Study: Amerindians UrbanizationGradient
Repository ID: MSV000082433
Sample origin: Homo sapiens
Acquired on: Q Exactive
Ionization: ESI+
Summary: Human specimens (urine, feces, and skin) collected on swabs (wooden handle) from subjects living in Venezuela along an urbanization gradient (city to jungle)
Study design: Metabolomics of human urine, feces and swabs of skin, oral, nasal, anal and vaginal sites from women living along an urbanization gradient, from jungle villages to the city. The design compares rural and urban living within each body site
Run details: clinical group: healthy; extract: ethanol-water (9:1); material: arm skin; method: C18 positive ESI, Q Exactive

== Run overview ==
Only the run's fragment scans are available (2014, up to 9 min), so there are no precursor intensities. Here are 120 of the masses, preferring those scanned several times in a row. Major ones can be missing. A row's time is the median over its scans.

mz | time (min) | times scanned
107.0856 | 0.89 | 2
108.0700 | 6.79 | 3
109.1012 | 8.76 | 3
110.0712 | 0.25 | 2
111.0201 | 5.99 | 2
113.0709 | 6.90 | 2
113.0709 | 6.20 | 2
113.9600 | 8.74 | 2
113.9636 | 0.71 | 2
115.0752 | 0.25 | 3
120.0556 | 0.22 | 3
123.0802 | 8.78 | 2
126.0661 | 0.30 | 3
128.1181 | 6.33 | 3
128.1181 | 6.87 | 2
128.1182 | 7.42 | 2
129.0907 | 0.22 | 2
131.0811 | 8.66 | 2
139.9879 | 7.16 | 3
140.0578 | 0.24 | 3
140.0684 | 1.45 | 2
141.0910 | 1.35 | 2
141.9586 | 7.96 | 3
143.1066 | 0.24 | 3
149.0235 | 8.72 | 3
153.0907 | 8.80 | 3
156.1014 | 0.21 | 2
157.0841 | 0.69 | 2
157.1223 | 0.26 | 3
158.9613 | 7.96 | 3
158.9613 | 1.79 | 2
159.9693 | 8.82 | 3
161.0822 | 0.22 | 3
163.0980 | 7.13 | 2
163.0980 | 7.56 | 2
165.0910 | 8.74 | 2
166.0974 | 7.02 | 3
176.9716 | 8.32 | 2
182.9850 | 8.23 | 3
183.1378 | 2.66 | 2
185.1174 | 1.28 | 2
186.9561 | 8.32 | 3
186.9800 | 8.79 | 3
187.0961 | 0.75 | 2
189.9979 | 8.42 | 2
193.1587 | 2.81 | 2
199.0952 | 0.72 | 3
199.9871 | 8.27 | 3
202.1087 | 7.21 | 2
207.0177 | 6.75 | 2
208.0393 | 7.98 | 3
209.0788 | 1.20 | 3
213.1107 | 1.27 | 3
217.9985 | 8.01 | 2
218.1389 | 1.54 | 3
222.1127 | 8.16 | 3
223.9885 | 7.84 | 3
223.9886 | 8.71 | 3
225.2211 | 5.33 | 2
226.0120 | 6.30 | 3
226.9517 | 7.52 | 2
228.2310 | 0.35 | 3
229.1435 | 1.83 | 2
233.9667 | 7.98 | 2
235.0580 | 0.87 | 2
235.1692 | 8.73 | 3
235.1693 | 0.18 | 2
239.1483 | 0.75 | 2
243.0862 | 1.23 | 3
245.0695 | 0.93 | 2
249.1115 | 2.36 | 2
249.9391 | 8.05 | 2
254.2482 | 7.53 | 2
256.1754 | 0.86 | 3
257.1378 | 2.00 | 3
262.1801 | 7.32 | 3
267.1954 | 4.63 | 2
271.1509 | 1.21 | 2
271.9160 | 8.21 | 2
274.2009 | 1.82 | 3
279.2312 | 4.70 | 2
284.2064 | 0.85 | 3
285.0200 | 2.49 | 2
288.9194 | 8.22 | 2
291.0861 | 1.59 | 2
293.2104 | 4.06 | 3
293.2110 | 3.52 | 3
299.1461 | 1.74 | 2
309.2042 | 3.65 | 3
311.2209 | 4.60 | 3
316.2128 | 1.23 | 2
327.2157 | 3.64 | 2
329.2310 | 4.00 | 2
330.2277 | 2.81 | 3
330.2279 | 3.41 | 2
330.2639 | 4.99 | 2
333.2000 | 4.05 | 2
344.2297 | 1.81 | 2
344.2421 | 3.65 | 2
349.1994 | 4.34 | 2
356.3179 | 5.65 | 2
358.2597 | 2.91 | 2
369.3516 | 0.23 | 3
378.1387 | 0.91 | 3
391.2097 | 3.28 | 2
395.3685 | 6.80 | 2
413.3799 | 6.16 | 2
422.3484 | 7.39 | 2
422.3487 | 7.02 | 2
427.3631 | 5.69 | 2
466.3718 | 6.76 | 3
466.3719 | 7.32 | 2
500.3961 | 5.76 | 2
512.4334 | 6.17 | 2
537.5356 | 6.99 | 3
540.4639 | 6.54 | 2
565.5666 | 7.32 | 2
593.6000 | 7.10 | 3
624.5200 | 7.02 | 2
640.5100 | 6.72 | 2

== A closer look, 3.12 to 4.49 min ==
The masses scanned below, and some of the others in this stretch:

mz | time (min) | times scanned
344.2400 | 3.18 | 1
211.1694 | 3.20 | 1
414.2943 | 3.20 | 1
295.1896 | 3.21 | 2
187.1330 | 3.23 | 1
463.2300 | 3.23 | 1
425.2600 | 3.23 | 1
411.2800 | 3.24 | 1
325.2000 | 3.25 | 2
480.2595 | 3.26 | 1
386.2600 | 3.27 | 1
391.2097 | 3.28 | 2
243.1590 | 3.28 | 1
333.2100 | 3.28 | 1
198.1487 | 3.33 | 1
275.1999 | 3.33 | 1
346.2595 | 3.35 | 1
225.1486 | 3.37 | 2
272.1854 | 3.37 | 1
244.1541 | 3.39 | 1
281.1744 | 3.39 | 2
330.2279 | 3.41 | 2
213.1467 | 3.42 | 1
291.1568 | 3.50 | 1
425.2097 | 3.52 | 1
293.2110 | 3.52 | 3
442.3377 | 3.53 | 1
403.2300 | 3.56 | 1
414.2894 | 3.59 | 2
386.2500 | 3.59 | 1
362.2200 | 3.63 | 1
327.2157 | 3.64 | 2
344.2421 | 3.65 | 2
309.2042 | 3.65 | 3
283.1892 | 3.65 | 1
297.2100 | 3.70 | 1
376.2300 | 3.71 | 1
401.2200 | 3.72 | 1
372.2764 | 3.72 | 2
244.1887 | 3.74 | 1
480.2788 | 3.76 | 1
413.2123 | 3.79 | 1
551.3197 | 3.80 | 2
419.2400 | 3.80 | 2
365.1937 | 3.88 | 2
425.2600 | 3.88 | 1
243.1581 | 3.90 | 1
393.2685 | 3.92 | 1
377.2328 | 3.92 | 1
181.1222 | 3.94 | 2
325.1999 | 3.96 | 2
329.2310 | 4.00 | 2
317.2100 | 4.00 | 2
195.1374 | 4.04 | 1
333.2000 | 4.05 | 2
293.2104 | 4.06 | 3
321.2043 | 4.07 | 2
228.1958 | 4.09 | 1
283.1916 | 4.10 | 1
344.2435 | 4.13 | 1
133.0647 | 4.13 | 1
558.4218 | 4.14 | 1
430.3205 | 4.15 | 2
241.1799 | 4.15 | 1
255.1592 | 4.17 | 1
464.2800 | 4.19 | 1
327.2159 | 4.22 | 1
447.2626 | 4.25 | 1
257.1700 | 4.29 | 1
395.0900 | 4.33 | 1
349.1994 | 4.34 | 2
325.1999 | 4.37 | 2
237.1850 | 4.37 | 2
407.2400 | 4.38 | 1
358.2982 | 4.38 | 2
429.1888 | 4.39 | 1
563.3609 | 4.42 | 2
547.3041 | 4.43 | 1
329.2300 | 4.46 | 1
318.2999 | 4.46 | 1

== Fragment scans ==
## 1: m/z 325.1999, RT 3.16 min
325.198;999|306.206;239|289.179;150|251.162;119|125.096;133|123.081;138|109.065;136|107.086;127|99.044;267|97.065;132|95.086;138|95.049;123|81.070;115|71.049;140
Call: Neutral losses: 2 H2O to 289.179. By mass alone: 107.086 C8H11+, 95.086 C7H11+, 81.070 C6H9+, 71.049 C4H7O+. Formula: undetermined. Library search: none.

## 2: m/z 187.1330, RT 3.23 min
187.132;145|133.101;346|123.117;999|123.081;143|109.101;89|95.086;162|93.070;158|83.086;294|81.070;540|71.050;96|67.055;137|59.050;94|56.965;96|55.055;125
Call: C10H19O3+; most likely C10H18O3 as [M+H]+. No structure assigned.
Peak assignments: 55.055 C4H7+ | 59.050 C3H7O+ | 67.055 C5H7+ | 71.050 C4H7O+ | 81.070 C6H9+ | 83.086 C6H11+ | 93.070 C7H9+ | 95.086 C7H11+ (loss of C3H8O3) | 109.101 C8H13+ (loss of C2H6O3) | 123.117 C9H15+ (loss of CH2O2 + H2O) | 187.132 precursor

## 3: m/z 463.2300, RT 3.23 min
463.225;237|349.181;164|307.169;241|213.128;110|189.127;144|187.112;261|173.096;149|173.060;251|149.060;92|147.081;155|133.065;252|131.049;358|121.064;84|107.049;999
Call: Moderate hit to 2-[1,7-bis(4-hydroxyphenyl)heptan-3-yloxy]-6-(hydroxymethyl)oxane-3,4,5-triol, OCC1OC(OC(CCCCc2ccc(O)cc2)CCc2ccc(O)cc2)C(O)C(O)C1O; C25H34O8 as [M+H]+. The formula is firmer than the structure.
Peak assignments: 107.049 C7H7O+ | 121.064 C8H9O+ | 131.049 C9H7O+ | 133.065 C9H9O+ | 147.081 C10H11O+ | 149.060 C9H9O2+ | 173.060 C11H9O2+ | 173.096 C12H13O+ | 187.112 C13H15O+ | 189.127 C13H17O+ | 213.128 C15H17O+ | 349.181 C23H25O3+

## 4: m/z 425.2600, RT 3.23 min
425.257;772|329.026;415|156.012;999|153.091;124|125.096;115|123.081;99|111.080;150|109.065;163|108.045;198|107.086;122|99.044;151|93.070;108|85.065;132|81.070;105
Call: By mass alone: 107.086 C8H11+, 93.070 C7H9+, 85.065 C5H9O+, 81.070 C6H9+. Formula: undetermined. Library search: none.

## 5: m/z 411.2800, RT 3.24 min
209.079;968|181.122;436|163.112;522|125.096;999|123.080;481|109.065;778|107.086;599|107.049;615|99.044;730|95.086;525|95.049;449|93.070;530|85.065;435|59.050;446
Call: By mass alone: 107.086 C8H11+, 99.044 C5H7O2+, 95.086 C7H11+, 93.070 C7H9+, 85.065 C5H9O+, 59.050 C3H7O+. Formula: undetermined. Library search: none.

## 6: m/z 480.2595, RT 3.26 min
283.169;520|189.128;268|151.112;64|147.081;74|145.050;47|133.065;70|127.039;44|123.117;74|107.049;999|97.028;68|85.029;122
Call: 2-[1,7-bis(4-hydroxyphenyl)heptan-3-yloxy]-6-(hydroxymethyl)oxane-3,4,5-triol, C25H34O8, [M+NH4]+, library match (level 2). SMILES OCC1OC(OC(CCCCc2ccc(O)cc2)CCc2ccc(O)cc2)C(O)C(O)C1O No standard was run, so an isomer is possible.
Peak assignments: 85.029 C4H5O2+ | 97.028 C5H5O2+ | 107.049 C7H7O+ | 127.039 C6H7O3+ | 133.065 C9H9O+ | 145.050 C6H9O4+ | 147.081 C10H11O+ | 189.128 C13H17O+ | 283.169 C19H23O2+

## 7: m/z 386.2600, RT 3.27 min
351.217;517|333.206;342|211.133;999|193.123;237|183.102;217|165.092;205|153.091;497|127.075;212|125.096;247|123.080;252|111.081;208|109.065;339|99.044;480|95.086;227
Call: By mass alone: 165.092 C10H13O2+, 111.081 C7H11O+, 95.086 C7H11+. Formula: undetermined. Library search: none.

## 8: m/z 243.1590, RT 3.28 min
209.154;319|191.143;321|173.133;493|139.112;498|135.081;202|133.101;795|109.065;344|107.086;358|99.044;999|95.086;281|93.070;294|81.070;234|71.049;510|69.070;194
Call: C13H23O4+; most likely C13H22O4 as [M+H]+. No structure assigned.
Peak assignments: 69.070 C5H9+ | 71.049 C4H7O+ | 81.070 C6H9+ | 93.070 C7H9+ | 95.086 C7H11+ | 99.044 C5H7O2+ | 107.086 C8H11+ | 109.065 C7H9O+ | 139.112 C9H15O+

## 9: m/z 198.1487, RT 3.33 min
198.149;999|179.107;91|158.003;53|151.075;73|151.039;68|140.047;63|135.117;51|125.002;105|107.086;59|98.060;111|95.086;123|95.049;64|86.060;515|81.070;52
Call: Composition C11H20NO2+; not identified further.
Peak assignments: 81.070 C6H9+ | 86.060 C4H8NO+ | 95.049 C6H7O+ | 95.086 C7H11+ | 98.060 C5H8NO+ | 107.086 C8H11+ (loss of C3H9NO2) | 135.117 C10H15+ (loss of CH5NO2) | 198.149 precursor

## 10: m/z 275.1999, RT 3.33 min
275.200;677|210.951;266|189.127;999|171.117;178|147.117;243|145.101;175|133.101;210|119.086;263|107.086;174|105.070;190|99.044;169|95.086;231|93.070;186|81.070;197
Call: Composition C18H27O2+; not identified further.
Peak assignments: 81.070 C6H9+ | 93.070 C7H9+ | 95.086 C7H11+ | 99.044 C5H7O2+ | 105.070 C8H9+ | 107.086 C8H11+ | 119.086 C9H11+ | 145.101 C11H13+ | 147.117 C11H15+ | 171.117 C13H15+ | 189.127 C13H17O+ (loss of C5H10O) | 275.200 precursor

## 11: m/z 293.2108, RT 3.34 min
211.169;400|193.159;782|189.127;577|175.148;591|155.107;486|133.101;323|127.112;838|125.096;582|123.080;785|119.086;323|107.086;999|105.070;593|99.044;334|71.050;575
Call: Composition C18H29O3+; not identified further.
Peak assignments: 71.050 C4H7O+ | 99.044 C5H7O2+ | 105.070 C8H9+ | 107.086 C8H11+ | 119.086 C9H11+ | 127.112 C8H15O+ | 155.107 C9H15O2+ | 175.148 C13H19+ | 189.127 C13H17O+ | 193.159 C13H21O+ | 211.169 C13H23O2+ (loss of C5H6O)

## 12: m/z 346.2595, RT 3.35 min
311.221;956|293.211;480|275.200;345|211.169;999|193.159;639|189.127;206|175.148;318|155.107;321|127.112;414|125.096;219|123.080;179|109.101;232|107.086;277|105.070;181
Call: C18H36NO5+; most likely C18H32O5 as [M+NH4]+. No structure assigned.
Peak assignments: 105.070 C8H9+ | 107.086 C8H11+ | 109.101 C8H13+ | 127.112 C8H15O+ | 155.107 C9H15O2+ | 175.148 C13H19+ | 189.127 C13H17O+ | 211.169 C13H23O2+ | 275.200 C18H27O2+ | 293.211 C18H29O3+ (loss of 2 H2O + NH3) | 311.221 C18H31O4+ (loss of H2O + NH3)

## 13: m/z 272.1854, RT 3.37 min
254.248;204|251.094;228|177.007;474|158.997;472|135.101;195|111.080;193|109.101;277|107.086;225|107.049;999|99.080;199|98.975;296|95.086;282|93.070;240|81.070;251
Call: C14H26NO4+; most likely C14H22O4 as [M+NH4]+. No structure assigned.
Peak assignments: 81.070 C6H9+ | 93.070 C7H9+ | 95.086 C7H11+ | 99.080 C6H11O+ | 107.049 C7H7O+ | 107.086 C8H11+ | 109.101 C8H13+ | 111.080 C7H11O+ | 135.101 C6H15O3+

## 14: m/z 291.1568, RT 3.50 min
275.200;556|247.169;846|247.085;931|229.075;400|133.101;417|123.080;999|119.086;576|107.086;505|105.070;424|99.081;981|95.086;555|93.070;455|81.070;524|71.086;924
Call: Composition C15H24NaO4+; not identified further. This ion alone may not settle the call.
Peak assignments: 71.086 C5H11+ | 81.070 C6H9+ | 93.070 C7H9+ | 95.086 C7H11+ | 99.081 C6H11O+ | 105.070 C8H9+ | 107.086 C8H11+ | 119.086 C9H11+

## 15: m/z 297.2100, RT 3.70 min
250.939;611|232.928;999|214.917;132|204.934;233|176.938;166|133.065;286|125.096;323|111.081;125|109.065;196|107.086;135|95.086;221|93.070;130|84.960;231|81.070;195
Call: By mass alone: 107.086 C8H11+, 95.086 C7H11+, 93.070 C7H9+, 81.070 C6H9+. Formula: undetermined. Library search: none.

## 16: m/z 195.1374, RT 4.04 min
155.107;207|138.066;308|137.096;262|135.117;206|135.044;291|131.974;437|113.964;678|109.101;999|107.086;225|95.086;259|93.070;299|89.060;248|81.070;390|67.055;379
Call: Composition C12H19O2+; not identified further.
Peak assignments: 67.055 C5H7+ | 81.070 C6H9+ | 93.070 C7H9+ | 95.086 C7H11+ | 107.086 C8H11+ (loss of C4H8O2) | 109.101 C8H13+ (loss of C4H6O2) | 135.117 C10H15+ (loss of C2H4O2) | 137.096 C9H13O+ (loss of C3H6O) | 155.107 C9H15O2+ (loss of C3H4)

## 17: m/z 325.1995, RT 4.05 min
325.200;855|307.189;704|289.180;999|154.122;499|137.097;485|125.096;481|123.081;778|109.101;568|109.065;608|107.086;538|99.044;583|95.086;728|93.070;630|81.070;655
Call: Composition C18H29O5+; not identified further.
Peak assignments: 81.070 C6H9+ | 93.070 C7H9+ | 95.086 C7H11+ | 99.044 C5H7O2+ | 107.086 C8H11+ | 109.065 C7H9O+ | 109.101 C8H13+ | 137.097 C9H13O+ | 289.180 C18H25O3+ (loss of 2 H2O) | 307.189 C18H27O4+ (loss of H2O) | 325.200 precursor

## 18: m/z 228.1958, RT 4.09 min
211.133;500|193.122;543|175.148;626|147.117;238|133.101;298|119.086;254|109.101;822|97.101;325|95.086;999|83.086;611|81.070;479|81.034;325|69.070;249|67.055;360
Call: Composition C13H26NO2+; not identified further.
Peak assignments: 67.055 C5H7+ | 69.070 C5H9+ | 81.034 C5H5O+ | 81.070 C6H9+ | 83.086 C6H11+ | 95.086 C7H11+ | 97.101 C7H13+ | 109.101 C8H13+ | 119.086 C9H11+ | 147.117 C11H15+ | 175.148 C13H19+ (loss of 2 H2O + NH3)

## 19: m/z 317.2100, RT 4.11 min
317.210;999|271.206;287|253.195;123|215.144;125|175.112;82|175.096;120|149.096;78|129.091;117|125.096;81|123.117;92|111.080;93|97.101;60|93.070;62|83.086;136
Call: Tentative composition C20H29O3+.
Peak assignments: 83.086 C6H11+ | 93.070 C7H9+ | 97.101 C7H13+ | 111.080 C7H11O+ | 123.117 C9H15+ | 129.091 C7H13O2+ | 149.096 C10H13O+ | 175.112 C12H15O+ | 215.144 C15H19O+ | 253.195 C19H25+ (loss of CH2O2 + H2O) | 271.206 C19H27O+ (loss of CH2O2) | 317.210 precursor

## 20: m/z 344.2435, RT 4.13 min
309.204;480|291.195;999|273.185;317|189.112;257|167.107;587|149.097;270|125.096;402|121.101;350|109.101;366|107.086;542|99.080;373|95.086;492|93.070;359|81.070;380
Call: C18H34NO5+; most likely C18H30O5 as [M+NH4]+. No structure assigned.
Peak assignments: 81.070 C6H9+ | 93.070 C7H9+ | 95.086 C7H11+ | 99.080 C6H11O+ | 107.086 C8H11+ | 109.101 C8H13+ | 149.097 C10H13O+ | 167.107 C10H15O2+ | 189.112 C9H17O4+ | 273.185 C18H25O2+ | 291.195 C18H27O3+ (loss of 2 H2O + NH3)

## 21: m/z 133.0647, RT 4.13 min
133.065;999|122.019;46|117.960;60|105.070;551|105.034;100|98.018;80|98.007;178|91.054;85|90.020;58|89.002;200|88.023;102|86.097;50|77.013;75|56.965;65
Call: Composition C9H9O+; not identified further.
Peak assignments: 91.054 C7H7+ (loss of C2H2O) | 105.034 C7H5O+ (loss of C2H4) | 105.070 C8H9+ (loss of CO) | 133.065 precursor

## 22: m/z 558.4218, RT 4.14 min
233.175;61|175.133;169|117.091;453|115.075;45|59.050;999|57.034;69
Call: Best structure, with high confidence: PPG (9), CC(O)COC(C)COC(C)COC(C)COC(C)COC(C)COC(C)COC(C)COC(C)CO (C27H56O10, [M+NH4]+).
Possible structures for C27H56O10 [M+NH4]+ (probability): PPG (9), CC(O)COC(C)COC(C)COC(C)COC(C)COC(C)COC(C)COC(C)COC(C)CO: 90% | other: 10%
Peak assignments: 57.034 C3H5O+ | 59.050 C3H7O+ | 115.075 C6H11O2+ | 117.091 C6H13O2+ | 175.133 C9H19O3+ | 233.175 C12H25O4+

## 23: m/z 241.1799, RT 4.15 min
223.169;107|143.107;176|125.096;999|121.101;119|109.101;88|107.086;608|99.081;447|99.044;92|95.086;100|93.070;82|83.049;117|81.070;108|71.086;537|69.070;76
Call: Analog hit: FA 18:3;O | [M+H]+ | delta -54.0470 | -C4H6. 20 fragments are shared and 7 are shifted. That gives C14H24O3 ([M+H]+). The formula is firmer than the structure.
Peak assignments: 69.070 C5H9+ | 71.086 C5H11+ | 81.070 C6H9+ | 83.049 C5H7O+ | 93.070 C7H9+ | 95.086 C7H11+ | 99.081 C6H11O+ | 107.086 C8H11+ | 109.101 C8H13+ | 223.169 C14H23O2+ (loss of H2O)

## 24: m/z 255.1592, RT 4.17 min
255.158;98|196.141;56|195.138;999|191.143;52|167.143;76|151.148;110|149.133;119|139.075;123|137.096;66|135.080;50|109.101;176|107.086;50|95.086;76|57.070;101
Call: Composition C14H23O4+; not identified further.
Peak assignments: 57.070 C4H9+ | 95.086 C7H11+ | 107.086 C8H11+ | 109.101 C8H13+ | 135.080 C9H11O+ | 137.096 C9H13O+ | 139.075 C8H11O2+ | 149.133 C11H17+ | 151.148 C11H19+ | 167.143 C11H19O+ (loss of C3H4O3) | 191.143 C13H19O+ (loss of CH2O2 + H2O) | 195.138 C12H19O2+ (loss of C2H4O2) | 255.158 precursor

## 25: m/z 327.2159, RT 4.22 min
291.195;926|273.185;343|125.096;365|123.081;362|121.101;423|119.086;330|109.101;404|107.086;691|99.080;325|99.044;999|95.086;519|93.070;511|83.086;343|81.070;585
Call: C18H31O5+; most likely C18H30O5 as [M+H]+. No structure assigned.
Peak assignments: 81.070 C6H9+ | 83.086 C6H11+ | 93.070 C7H9+ | 95.086 C7H11+ | 99.044 C5H7O2+ | 99.080 C6H11O+ | 107.086 C8H11+ | 109.101 C8H13+ | 119.086 C9H11+ | 273.185 C18H25O2+ (loss of 3 H2O) | 291.195 C18H27O3+ (loss of 2 H2O)

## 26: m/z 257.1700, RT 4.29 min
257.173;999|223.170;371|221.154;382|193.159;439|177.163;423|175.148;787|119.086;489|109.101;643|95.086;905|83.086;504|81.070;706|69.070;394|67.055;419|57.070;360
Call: By mass alone: 109.101 C8H13+, 95.086 C7H11+, 83.086 C6H11+, 81.070 C6H9+, 69.070 C5H9+, 67.055 C5H7+, 57.070 C4H9+. Formula: undetermined. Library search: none.

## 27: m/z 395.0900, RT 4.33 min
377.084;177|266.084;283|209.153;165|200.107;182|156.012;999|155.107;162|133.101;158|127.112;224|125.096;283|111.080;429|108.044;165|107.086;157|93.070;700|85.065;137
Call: By mass alone: 107.086 C8H11+, 93.070 C7H9+. Ranked ion formulas (unconfirmed): C17H19N2O7S+ 0.31. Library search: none.

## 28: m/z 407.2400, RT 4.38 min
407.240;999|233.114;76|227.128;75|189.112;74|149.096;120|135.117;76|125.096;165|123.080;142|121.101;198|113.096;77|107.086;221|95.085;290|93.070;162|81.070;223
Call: Formula C21H36O6 ([M+Na]+), rings plus double bonds: 4. No structure assigned.
Peak assignments: 81.070 C6H9+ | 93.070 C7H9+ | 95.085 C7H11+ | 107.086 C8H11+ | 113.096 C7H13O+ | 135.117 C10H15+ | 149.096 C10H13O+ | 189.112 C9H17O4+ | 227.128 C12H19O4+ | 233.114 C12H18NaO3+ | 407.240 precursor

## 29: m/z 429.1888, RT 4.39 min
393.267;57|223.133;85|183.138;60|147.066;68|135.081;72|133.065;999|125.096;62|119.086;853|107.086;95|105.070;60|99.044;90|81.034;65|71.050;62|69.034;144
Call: Composition C24H29O7+; not identified further.
Peak assignments: 69.034 C4H5O+ | 71.050 C4H7O+ | 81.034 C5H5O+ | 99.044 C5H7O2+ | 105.070 C8H9+ | 107.086 C8H11+ | 119.086 C9H11+ | 133.065 C9H9O+ | 135.081 C9H11O+ | 147.066 C6H11O4+ | 183.138 C11H19O2+ | 223.133 C13H19O3+

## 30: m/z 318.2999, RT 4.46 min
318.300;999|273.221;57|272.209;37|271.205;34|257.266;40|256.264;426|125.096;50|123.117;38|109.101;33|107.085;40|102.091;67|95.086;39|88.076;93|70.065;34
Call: Composition C18H40NO3+; not identified further.
Peak assignments: 95.086 C7H11+ | 107.085 C8H11+ | 109.101 C8H13+ | 123.117 C9H15+ | 256.264 C16H34NO+ (loss of C2H6O2) | 318.300 precursor

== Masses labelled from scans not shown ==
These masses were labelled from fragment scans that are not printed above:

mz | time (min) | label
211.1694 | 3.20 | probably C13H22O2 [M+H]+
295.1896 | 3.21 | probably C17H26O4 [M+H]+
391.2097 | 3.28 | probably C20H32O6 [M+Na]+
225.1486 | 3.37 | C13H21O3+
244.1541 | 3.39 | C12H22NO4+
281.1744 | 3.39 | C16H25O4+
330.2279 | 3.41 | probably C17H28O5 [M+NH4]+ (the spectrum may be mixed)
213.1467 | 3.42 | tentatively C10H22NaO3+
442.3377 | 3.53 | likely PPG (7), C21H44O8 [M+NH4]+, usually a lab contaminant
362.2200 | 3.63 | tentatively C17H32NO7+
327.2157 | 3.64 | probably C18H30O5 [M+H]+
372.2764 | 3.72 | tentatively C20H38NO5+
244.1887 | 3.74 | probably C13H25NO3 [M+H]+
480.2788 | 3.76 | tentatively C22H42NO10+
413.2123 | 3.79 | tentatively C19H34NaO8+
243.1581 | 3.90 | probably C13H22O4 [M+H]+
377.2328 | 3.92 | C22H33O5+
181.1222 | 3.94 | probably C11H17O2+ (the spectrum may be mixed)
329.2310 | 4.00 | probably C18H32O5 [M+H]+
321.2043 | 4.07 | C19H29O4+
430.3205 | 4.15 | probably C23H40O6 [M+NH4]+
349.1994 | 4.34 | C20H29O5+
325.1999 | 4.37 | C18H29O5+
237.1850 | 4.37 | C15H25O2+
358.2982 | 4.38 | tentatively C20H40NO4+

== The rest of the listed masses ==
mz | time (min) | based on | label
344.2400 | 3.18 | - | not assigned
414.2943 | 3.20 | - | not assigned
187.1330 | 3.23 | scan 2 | probably C10H18O3 [M+H]+
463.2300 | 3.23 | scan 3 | tentatively 2-[1,7-bis(4-hydroxyphenyl)heptan-3-yloxy]-6-(hydroxymethyl)oxane-3,4,5-triol or an isomer, C25H34O8 [M+H]+
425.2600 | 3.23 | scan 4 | not assigned
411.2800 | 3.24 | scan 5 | not assigned
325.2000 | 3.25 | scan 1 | not assigned
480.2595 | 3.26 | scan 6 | putatively 2-[1,7-bis(4-hydroxyphenyl)heptan-3-yloxy]-6-(hydroxymethyl)oxane-3,4,5-triol or an isomer, C25H34O8 [M+NH4]+
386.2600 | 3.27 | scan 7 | not assigned
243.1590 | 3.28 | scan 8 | probably C13H22O4 [M+H]+
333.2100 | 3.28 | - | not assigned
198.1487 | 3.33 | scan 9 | C11H20NO2+
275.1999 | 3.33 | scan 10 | C18H27O2+
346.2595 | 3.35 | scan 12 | probably C18H32O5 [M+NH4]+
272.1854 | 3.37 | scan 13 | probably C14H22O4 [M+NH4]+
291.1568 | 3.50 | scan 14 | probably C15H24NaO4+
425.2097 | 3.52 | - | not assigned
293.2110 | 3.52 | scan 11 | C18H29O3+
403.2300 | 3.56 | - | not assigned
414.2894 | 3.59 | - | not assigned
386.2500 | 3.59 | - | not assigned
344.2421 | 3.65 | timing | probably [M+NH4]+ of the molecule that gives 327.2157 (C18H30O5)
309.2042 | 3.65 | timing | probably [M+H-H2O]+ of the molecule that gives 327.2157 (C18H30O5)
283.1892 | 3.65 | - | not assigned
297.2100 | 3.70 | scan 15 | not assigned
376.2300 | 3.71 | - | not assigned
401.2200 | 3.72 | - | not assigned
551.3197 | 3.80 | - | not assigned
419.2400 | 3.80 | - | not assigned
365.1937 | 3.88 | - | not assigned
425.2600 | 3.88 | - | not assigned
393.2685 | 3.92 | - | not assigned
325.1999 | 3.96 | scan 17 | C18H29O5+
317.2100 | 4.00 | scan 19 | tentatively C20H29O3+
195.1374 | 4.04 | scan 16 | C12H19O2+
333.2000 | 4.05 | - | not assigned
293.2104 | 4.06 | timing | probably [M+H-2H2O]+ of the molecule that gives 329.2310 (C18H32O5)
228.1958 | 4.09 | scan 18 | C13H26NO2+
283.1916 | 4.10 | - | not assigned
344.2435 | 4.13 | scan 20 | probably C18H30O5 [M+NH4]+
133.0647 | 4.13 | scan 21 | C9H9O+
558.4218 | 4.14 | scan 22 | PPG (9), C27H56O10 [M+NH4]+, usually a lab contaminant
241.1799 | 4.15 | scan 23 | probably C14H24O3 [M+H]+
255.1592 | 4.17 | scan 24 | C14H23O4+
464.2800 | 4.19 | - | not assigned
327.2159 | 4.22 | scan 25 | probably C18H30O5 [M+H]+
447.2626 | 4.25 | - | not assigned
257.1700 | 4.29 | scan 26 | not assigned
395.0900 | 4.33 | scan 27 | not assigned
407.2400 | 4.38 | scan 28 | probably C21H36O6 [M+Na]+
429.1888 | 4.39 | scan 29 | C24H29O7+
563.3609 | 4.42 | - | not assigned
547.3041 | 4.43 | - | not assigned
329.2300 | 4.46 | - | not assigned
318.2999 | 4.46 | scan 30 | C18H40NO3+

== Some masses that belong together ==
- At 3.64 min, 3 masses probably come from one molecule, C18H30O5: 327.2157 [M+H]+, 344.2421 [M+NH4]+ and 309.2042 [M+H-H2O]+.
- At 4.00 min, 2 masses probably come from one molecule, C18H32O5: 329.2310 [M+H]+ and 293.2104 [M+H-2H2O]+.